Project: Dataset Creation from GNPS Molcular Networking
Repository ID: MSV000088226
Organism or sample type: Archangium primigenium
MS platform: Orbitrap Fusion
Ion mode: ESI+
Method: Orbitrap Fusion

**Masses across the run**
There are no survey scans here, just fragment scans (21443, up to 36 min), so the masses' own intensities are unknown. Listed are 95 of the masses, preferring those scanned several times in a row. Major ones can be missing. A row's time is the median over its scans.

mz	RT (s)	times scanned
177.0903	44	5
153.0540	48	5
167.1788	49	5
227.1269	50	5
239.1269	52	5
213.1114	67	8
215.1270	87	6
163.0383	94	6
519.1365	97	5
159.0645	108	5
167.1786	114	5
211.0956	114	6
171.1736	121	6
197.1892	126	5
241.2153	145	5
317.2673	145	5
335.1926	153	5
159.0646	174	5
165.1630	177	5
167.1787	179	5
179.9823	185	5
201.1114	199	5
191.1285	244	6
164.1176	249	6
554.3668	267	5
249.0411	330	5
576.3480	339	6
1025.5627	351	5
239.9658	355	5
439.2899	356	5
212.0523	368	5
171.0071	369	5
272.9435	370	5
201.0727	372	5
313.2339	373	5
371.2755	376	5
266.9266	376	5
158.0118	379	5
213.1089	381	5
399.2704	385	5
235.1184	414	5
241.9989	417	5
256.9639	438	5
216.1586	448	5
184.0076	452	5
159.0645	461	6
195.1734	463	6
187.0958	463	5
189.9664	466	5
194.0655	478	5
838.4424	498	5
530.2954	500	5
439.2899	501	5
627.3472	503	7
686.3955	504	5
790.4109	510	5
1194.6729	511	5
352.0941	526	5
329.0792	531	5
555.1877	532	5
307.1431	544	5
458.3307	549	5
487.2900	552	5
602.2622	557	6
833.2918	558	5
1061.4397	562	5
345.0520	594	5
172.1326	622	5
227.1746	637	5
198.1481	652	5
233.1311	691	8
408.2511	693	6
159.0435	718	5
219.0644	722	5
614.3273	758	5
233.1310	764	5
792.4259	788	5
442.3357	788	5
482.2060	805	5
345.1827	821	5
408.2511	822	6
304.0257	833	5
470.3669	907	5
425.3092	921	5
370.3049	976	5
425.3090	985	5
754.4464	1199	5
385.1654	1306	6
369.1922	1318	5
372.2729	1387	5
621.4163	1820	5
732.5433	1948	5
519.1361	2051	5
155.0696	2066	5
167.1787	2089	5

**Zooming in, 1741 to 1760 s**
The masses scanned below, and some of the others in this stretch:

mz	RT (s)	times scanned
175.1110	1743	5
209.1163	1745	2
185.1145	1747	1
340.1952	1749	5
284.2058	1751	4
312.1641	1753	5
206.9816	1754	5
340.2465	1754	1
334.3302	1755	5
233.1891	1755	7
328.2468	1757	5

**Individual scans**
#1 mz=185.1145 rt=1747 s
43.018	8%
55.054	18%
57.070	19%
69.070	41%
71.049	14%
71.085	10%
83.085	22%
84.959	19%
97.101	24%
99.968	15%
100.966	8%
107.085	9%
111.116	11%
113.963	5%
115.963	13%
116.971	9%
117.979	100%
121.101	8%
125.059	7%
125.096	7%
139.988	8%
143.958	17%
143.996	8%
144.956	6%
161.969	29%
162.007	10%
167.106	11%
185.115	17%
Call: Small ions: 125.059 C7H9O2+, 71.085 C5H11+, 57.070 C4H9+.

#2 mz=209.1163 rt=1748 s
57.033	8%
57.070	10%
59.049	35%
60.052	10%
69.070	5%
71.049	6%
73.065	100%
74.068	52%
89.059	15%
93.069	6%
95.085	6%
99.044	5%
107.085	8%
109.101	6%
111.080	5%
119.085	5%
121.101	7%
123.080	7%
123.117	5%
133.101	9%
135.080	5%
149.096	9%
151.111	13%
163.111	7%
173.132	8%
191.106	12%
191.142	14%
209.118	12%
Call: Likely formula C12H16O3 ([M+H]+, ion C12H17O3+). Confidence 0.86.

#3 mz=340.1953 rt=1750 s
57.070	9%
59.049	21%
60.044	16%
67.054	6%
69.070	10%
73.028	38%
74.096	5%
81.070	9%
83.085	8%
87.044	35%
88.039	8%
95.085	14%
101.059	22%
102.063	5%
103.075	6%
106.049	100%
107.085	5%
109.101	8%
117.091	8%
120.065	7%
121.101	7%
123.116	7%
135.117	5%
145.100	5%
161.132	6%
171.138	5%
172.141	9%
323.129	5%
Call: The ion is C14H30NO8+. This scan alone may not settle the call. Confidence 0.95.

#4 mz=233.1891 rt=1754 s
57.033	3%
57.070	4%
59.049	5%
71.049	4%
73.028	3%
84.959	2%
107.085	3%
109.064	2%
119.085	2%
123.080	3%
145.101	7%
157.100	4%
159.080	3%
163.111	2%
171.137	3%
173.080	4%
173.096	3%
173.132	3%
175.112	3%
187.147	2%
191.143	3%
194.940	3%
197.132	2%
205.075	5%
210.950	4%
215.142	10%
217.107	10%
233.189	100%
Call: Tentative composition C16H25O+. This scan alone may not settle the call. Confidence 0.86.

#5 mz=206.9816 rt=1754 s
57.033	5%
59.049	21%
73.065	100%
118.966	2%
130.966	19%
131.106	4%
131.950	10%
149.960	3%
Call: Unknown.

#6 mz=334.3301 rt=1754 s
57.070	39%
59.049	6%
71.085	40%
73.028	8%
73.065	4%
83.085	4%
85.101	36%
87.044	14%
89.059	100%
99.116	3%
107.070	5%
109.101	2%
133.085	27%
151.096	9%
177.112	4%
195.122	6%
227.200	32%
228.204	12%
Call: Likely formula C19H40O3 ([M+NH4]+, ion C19H44NO3+). Confidence 0.80.
Chance of each structure for C19H40O3 [M+NH4]+: 2-(2-pentadecoxyethoxy)ethanol, CCCCCCCCCCCCCCCOCCOCCO: 46%; something else: 54%

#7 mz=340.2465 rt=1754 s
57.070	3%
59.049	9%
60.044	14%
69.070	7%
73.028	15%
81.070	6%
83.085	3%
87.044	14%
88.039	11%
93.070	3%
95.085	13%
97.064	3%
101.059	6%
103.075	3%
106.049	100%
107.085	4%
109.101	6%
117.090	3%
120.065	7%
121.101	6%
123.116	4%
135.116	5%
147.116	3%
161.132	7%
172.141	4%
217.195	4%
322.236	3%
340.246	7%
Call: Fragments: 106.049 C3H8NO3+, 95.085 C7H11+, 88.039 C3H6NO2+, 87.044 C4H7O2+, 73.028 C3H5O2+, 60.044 C2H6NO+. Likely formula C19H33NO4 ([M+H]+, ion C19H34NO4+). Confidence 0.97.

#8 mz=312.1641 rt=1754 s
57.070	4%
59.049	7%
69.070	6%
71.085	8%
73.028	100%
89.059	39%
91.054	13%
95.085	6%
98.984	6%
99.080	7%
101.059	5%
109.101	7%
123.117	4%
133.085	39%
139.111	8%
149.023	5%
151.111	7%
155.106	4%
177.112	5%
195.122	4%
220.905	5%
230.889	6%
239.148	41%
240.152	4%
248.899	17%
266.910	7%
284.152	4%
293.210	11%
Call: Fragment formulas: 239.148 C10H23O6+, 89.059 C4H9O2+, 73.028 C3H5O2+. Likely formula C12H22O8 ([M+NH4]+, ion C12H26NO8+). Confidence 0.77.
Chance of each structure for C12H22O8 [M+NH4]+: O=COCCOCCOCCOCCOCCOC=O (in silico): 14%; O=C(O)CCOCCOCCOCCOCCC(=O)O: 7%; something else: 79%

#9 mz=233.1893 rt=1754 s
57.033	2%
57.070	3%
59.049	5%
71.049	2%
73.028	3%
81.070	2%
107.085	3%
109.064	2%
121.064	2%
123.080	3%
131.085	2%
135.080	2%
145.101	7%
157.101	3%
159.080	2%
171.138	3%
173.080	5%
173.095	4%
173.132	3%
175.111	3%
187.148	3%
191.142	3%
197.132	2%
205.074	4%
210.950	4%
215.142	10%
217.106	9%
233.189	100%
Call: Tentative composition C16H25O+. This scan alone may not settle the call. Confidence 0.86.

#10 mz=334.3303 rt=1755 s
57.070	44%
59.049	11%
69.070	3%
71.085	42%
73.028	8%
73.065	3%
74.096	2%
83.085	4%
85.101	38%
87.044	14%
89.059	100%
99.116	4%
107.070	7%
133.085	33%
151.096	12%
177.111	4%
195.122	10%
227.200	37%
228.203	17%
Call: Assigned ions: 87.044 C4H7O2+, 85.101 C6H13+, 71.085 C5H11+, 57.070 C4H9+. Likely formula C19H40O3 ([M+NH4]+, ion C19H44NO3+). Confidence 0.80.
Chance of each structure for C19H40O3 [M+NH4]+: 2-(2-pentadecoxyethoxy)ethanol, CCCCCCCCCCCCCCCOCCOCCO: 46%; something else: 54%

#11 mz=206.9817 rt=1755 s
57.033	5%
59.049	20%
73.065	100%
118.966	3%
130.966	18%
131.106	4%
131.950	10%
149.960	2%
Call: No confident match or formula.

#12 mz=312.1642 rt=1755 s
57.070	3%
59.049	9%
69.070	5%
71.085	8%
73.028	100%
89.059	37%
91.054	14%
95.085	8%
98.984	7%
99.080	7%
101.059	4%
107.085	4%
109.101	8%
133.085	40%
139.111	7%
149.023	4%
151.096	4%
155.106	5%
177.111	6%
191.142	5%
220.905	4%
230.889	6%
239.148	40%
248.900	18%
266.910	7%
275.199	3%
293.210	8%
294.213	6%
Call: Fragments: 239.148 C10H23O6+, 133.085 C6H13O3+, 89.059 C4H9O2+, 73.028 C3H5O2+. Likely formula C12H22O8 ([M+NH4]+, ion C12H26NO8+). Confidence 0.77.
Chance of each structure for C12H22O8 [M+NH4]+: O=COCCOCCOCCOCCOCCOC=O (in silico): 14%; O=C(O)CCOCCOCCOCCOCCC(=O)O: 7%; something else: 79%

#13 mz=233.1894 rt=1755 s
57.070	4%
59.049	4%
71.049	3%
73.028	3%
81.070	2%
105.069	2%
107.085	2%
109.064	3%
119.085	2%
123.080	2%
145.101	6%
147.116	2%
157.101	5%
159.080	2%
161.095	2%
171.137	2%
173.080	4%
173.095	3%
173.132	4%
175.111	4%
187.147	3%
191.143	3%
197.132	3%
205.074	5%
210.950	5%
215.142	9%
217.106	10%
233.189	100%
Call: Tentative composition C16H25O+. This scan alone may not settle the call. Confidence 0.86.

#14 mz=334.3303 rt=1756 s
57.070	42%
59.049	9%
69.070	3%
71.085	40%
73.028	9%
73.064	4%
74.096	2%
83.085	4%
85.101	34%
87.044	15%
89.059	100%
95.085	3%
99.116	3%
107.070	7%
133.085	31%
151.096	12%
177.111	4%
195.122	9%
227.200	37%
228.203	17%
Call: Likely formula C19H40O3 ([M+NH4]+, ion C19H44NO3+). Confidence 0.80.
Chance of each structure for C19H40O3 [M+NH4]+: 2-(2-pentadecoxyethoxy)ethanol, CCCCCCCCCCCCCCCOCCOCCO: 46%; something else: 54%

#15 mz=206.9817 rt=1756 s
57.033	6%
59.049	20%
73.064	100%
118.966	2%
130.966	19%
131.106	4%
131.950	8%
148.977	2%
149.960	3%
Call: Unassigned.

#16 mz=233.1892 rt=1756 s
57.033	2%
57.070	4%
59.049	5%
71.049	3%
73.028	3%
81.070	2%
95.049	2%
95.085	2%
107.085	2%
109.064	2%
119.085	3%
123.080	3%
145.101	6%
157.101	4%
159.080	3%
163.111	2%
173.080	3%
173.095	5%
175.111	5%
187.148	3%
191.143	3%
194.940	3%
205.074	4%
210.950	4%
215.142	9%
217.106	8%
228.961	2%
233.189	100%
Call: Tentative composition C16H25O+. This scan alone may not settle the call. Confidence 0.86.

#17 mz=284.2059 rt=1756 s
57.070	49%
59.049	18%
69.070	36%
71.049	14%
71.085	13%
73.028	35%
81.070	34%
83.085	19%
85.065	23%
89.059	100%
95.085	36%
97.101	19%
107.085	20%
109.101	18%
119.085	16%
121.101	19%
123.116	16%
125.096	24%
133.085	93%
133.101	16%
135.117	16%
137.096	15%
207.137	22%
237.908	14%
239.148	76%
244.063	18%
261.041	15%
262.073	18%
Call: Tentative composition C12H30NO6+. The call may need more than this one scan. Confidence 0.67.

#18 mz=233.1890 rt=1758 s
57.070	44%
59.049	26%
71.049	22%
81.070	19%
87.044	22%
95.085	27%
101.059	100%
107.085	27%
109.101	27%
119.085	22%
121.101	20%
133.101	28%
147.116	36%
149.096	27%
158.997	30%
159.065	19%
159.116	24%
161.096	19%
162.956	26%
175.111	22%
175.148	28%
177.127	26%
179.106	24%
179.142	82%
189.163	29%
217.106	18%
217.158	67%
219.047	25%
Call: Tentative composition C16H25O+. Confidence 0.88.

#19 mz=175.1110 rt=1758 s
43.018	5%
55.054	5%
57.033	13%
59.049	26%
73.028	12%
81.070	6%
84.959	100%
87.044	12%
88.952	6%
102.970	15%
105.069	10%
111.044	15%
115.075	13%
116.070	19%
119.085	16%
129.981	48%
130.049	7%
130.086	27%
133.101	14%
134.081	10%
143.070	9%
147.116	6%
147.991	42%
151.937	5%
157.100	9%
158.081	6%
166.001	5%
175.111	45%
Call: Tentative composition C12H15O+. Possibly formed in the source. Some main peaks are unassigned, so the spectrum may be mixed.

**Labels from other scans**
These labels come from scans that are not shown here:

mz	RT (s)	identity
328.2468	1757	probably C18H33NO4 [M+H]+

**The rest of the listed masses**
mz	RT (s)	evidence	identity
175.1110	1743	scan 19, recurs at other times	tentatively C12H15O+ (the spectrum may be mixed) (perhaps background, or a peak's tail)
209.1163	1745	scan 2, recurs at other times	probably C12H16O3 [M+H]+ (perhaps background, or a peak's tail)
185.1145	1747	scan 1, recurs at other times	unassigned (perhaps background, or a peak's tail)
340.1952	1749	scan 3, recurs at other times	probably C14H30NO8+ (perhaps background, or a peak's tail)
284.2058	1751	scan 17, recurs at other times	tentatively C12H30NO6+ (perhaps background, or a peak's tail)
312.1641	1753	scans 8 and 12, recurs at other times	probably C12H22O8 [M+NH4]+ (perhaps background, or a peak's tail)
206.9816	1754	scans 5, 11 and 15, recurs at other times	unassigned (perhaps background, or a peak's tail)
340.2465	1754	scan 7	probably C19H33NO4 [M+H]+
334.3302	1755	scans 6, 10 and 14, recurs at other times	probably C19H40O3 [M+NH4]+ (perhaps background, or a peak's tail)
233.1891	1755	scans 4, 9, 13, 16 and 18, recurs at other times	tentatively C16H25O+ (perhaps background, or a peak's tail)